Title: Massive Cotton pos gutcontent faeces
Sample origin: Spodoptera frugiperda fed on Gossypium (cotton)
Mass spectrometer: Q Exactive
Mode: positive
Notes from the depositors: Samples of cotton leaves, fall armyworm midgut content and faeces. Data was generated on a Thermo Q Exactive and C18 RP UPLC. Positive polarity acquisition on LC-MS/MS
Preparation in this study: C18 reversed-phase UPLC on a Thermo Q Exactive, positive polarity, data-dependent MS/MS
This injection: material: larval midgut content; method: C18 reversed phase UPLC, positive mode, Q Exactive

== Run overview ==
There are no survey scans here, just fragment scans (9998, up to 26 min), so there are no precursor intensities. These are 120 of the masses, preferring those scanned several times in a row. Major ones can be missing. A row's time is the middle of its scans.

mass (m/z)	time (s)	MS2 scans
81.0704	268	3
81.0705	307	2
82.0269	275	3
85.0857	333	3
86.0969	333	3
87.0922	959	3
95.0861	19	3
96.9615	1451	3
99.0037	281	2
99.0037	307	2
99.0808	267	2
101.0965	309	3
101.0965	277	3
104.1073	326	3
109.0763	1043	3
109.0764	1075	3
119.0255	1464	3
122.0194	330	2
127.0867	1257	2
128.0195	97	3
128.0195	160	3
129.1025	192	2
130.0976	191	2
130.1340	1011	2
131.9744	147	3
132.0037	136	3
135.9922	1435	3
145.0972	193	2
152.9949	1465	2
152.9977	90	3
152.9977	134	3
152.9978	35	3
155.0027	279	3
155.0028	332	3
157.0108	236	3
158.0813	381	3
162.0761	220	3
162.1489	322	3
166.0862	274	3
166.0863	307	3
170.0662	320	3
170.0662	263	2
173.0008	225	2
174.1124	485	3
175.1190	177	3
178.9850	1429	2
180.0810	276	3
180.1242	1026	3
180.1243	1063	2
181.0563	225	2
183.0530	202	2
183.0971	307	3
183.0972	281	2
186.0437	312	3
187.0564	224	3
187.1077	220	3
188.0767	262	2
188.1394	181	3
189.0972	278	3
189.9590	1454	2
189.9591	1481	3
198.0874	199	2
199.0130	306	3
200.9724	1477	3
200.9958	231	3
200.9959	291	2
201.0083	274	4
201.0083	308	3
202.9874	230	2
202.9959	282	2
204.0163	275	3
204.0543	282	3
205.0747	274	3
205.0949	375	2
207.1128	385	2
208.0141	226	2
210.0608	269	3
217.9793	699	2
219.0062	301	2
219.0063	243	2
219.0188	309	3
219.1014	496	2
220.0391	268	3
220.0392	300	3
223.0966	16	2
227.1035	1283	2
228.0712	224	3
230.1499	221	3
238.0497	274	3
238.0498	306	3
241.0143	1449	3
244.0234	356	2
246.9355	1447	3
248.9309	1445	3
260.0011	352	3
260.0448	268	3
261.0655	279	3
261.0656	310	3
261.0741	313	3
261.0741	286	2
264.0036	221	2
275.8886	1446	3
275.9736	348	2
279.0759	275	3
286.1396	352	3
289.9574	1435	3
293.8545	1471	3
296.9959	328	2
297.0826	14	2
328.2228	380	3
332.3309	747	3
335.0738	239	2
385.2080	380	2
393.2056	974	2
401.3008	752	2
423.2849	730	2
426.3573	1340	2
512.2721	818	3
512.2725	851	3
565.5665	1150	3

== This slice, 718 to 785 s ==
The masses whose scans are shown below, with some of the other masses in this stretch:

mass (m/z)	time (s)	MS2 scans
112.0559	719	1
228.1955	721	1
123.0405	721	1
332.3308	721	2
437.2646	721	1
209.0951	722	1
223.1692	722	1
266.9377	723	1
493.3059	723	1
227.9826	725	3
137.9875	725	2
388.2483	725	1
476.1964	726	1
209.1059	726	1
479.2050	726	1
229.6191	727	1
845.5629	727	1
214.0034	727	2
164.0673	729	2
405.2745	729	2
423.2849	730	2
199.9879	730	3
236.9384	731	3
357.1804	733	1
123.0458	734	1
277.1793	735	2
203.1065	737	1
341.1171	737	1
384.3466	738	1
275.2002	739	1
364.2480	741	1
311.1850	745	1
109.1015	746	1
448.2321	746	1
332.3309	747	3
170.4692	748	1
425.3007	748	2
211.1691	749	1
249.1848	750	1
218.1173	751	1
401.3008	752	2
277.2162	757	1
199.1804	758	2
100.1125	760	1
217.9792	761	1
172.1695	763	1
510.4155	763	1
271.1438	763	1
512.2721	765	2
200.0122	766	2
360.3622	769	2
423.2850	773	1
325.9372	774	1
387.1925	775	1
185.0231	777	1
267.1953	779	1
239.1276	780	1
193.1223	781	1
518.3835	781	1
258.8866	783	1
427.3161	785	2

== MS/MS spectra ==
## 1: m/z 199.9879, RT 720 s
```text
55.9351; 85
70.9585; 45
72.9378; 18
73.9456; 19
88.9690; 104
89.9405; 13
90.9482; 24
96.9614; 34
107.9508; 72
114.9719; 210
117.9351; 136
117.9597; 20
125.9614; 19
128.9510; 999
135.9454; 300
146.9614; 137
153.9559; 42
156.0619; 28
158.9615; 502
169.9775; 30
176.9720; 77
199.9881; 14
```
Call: Reads as inorganic or metal-containing ion. Confidence 0.80.

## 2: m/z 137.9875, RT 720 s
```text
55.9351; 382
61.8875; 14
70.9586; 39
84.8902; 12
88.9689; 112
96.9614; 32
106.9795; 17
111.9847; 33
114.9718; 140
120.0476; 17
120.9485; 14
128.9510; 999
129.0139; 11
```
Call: Reads as inorganic or metal-containing ion. Confidence 0.80.

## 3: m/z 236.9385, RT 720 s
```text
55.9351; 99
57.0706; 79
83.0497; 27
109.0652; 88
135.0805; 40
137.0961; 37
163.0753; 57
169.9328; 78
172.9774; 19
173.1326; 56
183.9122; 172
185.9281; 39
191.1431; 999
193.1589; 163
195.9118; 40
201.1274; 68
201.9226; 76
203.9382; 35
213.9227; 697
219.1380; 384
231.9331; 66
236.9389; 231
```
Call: Reads as inorganic or metal-containing ion. This scan alone may not settle the call. Confidence 0.78.

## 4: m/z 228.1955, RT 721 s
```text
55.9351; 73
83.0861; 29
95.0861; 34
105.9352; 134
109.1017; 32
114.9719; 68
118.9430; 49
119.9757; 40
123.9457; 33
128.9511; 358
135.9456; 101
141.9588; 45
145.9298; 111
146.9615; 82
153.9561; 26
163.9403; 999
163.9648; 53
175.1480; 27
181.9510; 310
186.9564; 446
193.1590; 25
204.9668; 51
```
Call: Reads as inorganic or metal-containing ion. Confidence 0.80.

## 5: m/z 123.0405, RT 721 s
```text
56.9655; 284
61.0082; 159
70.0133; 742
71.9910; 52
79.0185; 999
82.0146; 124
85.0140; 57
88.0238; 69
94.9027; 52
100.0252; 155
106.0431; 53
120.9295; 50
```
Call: Probably not a sample metabolite as such: magnesium adduct ion, MgC4H7N2O+. Confidence 0.75.

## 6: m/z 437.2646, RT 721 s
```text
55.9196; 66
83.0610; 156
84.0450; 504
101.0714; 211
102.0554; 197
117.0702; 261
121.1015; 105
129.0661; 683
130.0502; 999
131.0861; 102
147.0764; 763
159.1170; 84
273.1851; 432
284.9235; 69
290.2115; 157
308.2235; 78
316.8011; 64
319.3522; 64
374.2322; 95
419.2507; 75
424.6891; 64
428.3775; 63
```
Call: Ion C23H37N2O6+, likely [M+H]+ of C23H36N2O6; structure open. Confidence 0.75. Likely class: Carboxylic acids and derivatives.
Peak formulas, by exact mass: 308.2235 = C18H30NO3+; 290.2115 = C18H28NO2+; 273.1851 = C18H25O2+; 159.1170 = C12H15+; 147.0764 = C5H11N2O3+; 131.0861 = C10H11+; 130.0502 = C5H8NO3+; 129.0661 = C5H9N2O2+; 121.1015 = C9H13+; 117.0702 = C9H9+; 102.0554 = C4H8NO2+; 101.0714 = C4H9N2O+; 84.0450 = C4H6NO+; 83.0610 = C4H7N2+

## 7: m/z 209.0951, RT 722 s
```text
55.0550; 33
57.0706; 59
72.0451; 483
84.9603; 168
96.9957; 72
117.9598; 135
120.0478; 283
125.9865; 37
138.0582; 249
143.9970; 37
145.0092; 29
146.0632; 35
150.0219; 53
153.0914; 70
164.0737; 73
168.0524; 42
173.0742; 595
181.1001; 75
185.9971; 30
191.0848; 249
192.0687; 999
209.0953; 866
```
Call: Tentative composition C7H17N2O3S+. This spectrum alone may not be enough to confirm it. Confidence 0.83.
Peak formulas, by exact mass: 209.0953 = precursor; 192.0687 = C7H14NO3S+; 191.0848 = C7H15N2O2S+; 181.1001 = C6H17N2O2S+; 173.0742 = C7H13N2OS+; 164.0737 = C6H14NO2S+; 150.0219 = C4H8NO3S+; 138.0582 = C4H12NO2S+; 120.0478 = C4H10NOS+; 96.9957 = CH5O3S+; 72.0451 = C3H6NO+; 57.0706 = C4H9+

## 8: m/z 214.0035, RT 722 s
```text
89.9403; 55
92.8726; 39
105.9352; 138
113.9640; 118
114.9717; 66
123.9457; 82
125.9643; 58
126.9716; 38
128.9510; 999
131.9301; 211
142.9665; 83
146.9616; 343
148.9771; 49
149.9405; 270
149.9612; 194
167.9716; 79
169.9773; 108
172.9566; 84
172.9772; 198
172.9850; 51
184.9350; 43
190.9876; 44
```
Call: Reads as inorganic or metal-containing ion. Confidence 0.80.

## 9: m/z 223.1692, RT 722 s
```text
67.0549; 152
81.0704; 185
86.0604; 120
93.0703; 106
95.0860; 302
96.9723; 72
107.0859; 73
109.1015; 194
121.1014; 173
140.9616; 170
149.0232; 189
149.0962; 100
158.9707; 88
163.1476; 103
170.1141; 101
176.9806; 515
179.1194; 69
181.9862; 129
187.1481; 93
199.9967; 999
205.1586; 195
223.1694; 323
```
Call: Composition C14H23O2+; not identified further. Much of the strong signal is not assigned to this ion.

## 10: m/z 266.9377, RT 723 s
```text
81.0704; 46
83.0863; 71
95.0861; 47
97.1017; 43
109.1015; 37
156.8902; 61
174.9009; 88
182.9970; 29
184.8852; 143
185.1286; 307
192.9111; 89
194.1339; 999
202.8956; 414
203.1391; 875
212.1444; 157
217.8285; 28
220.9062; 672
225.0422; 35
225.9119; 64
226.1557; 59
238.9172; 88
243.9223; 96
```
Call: Reads as inorganic or metal-containing ion. This scan alone may not settle the call. Confidence 0.78.

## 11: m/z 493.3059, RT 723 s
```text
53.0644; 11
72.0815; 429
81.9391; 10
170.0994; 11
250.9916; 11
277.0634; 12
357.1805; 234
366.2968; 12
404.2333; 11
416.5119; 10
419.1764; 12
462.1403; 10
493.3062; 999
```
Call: Tentative composition C30H41N2O4+. This scan alone may not settle the call. Confidence 0.74.
Peak formulas, by exact mass: 493.3062 = precursor; 357.1805 = C20H25N2O4+; 72.0815 = C4H10N+

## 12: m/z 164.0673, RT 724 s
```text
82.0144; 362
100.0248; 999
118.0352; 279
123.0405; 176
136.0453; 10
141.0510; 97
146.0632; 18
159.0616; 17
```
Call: Probably not a sample metabolite as such: magnesium adduct ion, MgC6H10N3O+. Confidence 0.56.

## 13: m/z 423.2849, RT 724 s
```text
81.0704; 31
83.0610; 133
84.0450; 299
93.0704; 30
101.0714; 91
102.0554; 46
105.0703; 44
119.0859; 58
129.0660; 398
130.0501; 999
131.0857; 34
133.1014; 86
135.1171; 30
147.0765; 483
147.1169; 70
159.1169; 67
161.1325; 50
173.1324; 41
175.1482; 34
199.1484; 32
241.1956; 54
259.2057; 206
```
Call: Ion C23H39N2O5+, likely [M+H]+ of C23H38N2O5; structure open. Confidence 0.86. Likely class: Carboxylic acids and derivatives.
Peak formulas, by exact mass: 259.2057 = C18H27O+; 241.1956 = C18H25+; 173.1324 = C13H17+; 161.1325 = C12H17+; 159.1169 = C12H15+; 147.1169 = C11H15+; 147.0765 = C5H11N2O3+; 133.1014 = C10H13+; 130.0501 = C5H8NO3+; 129.0660 = C5H9N2O2+; 119.0859 = C9H11+; 105.0703 = C8H9+; 102.0554 = C4H8NO2+; 101.0714 = C4H9N2O+; 84.0450 = C4H6NO+; 83.0610 = C4H7N2+

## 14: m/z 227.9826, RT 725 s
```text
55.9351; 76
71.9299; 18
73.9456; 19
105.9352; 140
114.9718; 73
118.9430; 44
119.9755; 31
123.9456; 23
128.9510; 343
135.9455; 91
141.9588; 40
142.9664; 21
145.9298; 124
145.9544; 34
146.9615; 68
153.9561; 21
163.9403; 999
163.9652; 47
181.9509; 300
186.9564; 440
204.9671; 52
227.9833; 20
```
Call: Reads as inorganic or metal-containing ion. Confidence 0.80.

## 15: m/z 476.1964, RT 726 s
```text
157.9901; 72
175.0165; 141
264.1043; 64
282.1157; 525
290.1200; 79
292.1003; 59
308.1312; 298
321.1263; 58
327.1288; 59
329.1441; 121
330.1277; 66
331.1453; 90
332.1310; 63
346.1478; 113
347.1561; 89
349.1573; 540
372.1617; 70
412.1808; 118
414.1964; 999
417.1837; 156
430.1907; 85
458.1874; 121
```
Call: Mass differences fit H2O to 458.1874, CH2O2 + H2O to 412.1808. Formula candidates: C21H36NO7P2+ 0.58. Top candidate: [M+H]+ of C21H35NO7P2. If C21H36NO7P2+: fragment formulas: 458.1874 C21H34NO6P2+, 430.1907 C20H34NO5P2+, 414.1964 C20H34NO4P2+, 412.1808 C20H32NO4P2+, 349.1573 C19H26O4P+, 347.1561 C16H29O4P2+, 331.1453 C12H29O6P2+, 330.1277 C18H21NO3P+, 329.1441 C16H27O3P2+, 327.1288 C16H25O3P2+, 321.1263 C17H22O4P+, 175.0165 C6H8O4P+.

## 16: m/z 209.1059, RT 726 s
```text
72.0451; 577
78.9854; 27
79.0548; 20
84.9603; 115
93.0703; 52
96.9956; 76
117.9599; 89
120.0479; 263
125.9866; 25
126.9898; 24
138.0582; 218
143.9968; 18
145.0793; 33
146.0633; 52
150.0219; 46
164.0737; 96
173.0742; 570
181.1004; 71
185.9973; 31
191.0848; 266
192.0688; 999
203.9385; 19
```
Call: Low-mass fragments fit 93.0703 C7H9+, 72.0451 C3H6NO+.

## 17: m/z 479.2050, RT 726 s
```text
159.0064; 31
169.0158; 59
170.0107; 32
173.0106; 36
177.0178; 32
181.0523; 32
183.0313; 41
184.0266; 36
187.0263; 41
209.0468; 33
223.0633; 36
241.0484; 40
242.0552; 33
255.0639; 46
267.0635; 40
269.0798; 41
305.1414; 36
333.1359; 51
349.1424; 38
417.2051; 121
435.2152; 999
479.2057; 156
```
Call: No confident match or formula.

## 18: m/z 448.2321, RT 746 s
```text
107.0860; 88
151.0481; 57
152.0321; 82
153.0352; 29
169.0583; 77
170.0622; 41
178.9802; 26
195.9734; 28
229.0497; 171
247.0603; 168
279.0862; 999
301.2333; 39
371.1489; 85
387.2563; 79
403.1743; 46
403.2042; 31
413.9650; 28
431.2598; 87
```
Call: Low-mass fragments fit 107.0860 C8H11+. Formula candidates: C24H34NO7+ 0.41.

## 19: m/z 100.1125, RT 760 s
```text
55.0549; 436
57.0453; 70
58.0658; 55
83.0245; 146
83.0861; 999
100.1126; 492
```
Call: Composition C6H14N+; not identified further. Confidence 0.92. Likely class: Organonitrogen compounds.
Peak formulas, by exact mass: 100.1126 = precursor; 83.0861 = C6H11+; 58.0658 = C3H8N+; 55.0549 = C4H7+

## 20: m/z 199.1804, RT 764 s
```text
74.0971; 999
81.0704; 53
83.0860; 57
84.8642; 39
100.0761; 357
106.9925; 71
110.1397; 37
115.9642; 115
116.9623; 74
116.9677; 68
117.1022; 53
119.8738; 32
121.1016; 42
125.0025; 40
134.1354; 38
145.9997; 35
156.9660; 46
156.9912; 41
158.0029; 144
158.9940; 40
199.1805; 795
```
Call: Ion C11H23N2O+, likely [M+H]+ of C11H22N2O; structure open. Confidence 0.92. Likely class: Organic carbonic acids and derivatives.
Peak formulas, by exact mass: 199.1805 = precursor; 121.1016 = C9H13+; 117.1022 = C5H13N2O+; 100.0761 = C5H10NO+; 83.0860 = C6H11+; 81.0704 = C6H9+; 74.0971 = C4H12N+
Possible structures for C11H22N2O [M+H]+ (probability): 3-cyclohexyl-1,1-diethylurea, CCN(CC)C(=O)NC1CCCCC1, p=0.28; 3-(cyclopentylmethyl)-1,1-diethylurea, CCN(CC)C(=O)NCC1CCCC1, p=0.06; other, p=0.66

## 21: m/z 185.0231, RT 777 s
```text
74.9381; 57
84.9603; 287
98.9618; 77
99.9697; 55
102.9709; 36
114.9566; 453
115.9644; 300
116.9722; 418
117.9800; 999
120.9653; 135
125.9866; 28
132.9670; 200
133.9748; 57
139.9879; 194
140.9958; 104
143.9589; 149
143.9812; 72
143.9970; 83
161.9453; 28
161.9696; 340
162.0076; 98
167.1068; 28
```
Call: Reads as inorganic or metal-containing ion. Confidence 0.80.

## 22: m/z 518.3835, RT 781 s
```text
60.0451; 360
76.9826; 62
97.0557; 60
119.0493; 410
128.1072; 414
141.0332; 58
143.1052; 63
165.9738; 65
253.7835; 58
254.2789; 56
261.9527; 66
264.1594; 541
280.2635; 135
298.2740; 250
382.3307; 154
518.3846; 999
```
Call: Low-mass fragments fit 128.1072 C7H14NO+, 60.0451 C2H6NO+.

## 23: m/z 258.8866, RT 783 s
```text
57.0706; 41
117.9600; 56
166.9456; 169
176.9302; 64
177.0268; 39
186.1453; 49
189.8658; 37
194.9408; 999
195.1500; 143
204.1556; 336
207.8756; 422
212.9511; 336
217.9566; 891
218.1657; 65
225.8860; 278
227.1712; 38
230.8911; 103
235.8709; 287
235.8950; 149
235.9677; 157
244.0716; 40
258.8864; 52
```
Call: Reads as inorganic or metal-containing ion. Confidence 0.80.

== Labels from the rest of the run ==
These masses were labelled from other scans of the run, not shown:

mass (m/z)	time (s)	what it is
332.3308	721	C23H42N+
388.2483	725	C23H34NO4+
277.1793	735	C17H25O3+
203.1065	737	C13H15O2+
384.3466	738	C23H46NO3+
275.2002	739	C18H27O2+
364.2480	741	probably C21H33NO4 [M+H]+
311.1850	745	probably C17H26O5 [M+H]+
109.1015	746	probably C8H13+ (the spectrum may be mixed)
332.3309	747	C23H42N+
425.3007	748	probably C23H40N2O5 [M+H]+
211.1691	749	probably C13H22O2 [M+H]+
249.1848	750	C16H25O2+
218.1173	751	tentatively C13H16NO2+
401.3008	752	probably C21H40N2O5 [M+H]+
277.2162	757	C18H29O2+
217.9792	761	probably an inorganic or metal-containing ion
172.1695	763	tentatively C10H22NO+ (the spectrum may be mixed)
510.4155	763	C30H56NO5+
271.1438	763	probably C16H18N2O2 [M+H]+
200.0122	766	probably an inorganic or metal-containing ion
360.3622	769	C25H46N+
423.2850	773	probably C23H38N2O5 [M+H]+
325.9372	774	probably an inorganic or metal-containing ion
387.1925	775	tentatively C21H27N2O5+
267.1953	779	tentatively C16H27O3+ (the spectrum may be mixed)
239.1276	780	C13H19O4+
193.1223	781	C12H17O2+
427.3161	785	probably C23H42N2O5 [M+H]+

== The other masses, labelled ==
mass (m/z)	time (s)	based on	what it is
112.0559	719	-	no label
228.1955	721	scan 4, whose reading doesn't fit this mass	no label
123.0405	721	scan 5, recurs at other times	probably a magnesium adduct ion (perhaps background, or a peak's tail)
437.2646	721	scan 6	probably C23H36N2O6 [M+H]+
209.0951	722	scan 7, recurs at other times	tentatively C7H17N2O3S+ (perhaps background, or a peak's tail)
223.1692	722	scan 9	probably C14H23O2+ (the spectrum may be mixed)
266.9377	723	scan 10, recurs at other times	probably an inorganic or metal-containing ion (perhaps background, or a peak's tail)
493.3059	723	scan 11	tentatively C30H41N2O4+
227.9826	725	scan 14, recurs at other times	probably an inorganic or metal-containing ion (perhaps background, or a peak's tail)
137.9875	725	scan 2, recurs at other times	probably an inorganic or metal-containing ion (perhaps background, or a peak's tail)
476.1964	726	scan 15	no label
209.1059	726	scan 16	no label
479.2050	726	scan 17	no label
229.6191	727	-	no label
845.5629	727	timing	probably [2M+H]+ of the molecule that gives 423.2849 (C23H38N2O5)
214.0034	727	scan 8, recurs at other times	probably an inorganic or metal-containing ion (perhaps background, or a peak's tail)
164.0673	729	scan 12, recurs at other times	probably a magnesium adduct ion (perhaps background, or a peak's tail)
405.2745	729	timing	probably [M+H-H2O]+ of the molecule that gives 423.2849 (C23H38N2O5)
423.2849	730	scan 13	probably C23H38N2O5 [M+H]+
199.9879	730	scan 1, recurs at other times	probably an inorganic or metal-containing ion (perhaps background, or a peak's tail)
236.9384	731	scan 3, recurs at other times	probably an inorganic or metal-containing ion (perhaps background, or a peak's tail)
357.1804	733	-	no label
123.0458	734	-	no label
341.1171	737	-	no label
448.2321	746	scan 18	no label
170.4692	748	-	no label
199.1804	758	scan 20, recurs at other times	probably C11H22N2O [M+H]+ (perhaps background, or a peak's tail)
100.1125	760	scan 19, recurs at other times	C6H14N+ (perhaps background, or a peak's tail)
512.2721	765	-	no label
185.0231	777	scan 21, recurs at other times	probably an inorganic or metal-containing ion (perhaps background, or a peak's tail)
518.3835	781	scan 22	no label
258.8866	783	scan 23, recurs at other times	probably an inorganic or metal-containing ion (perhaps background, or a peak's tail)

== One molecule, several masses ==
- At 730 s, 3 masses probably come from one molecule, C23H38N2O5: 423.2849 [M+H]+, 405.2745 [M+H-H2O]+ and 845.5629 [2M+H]+.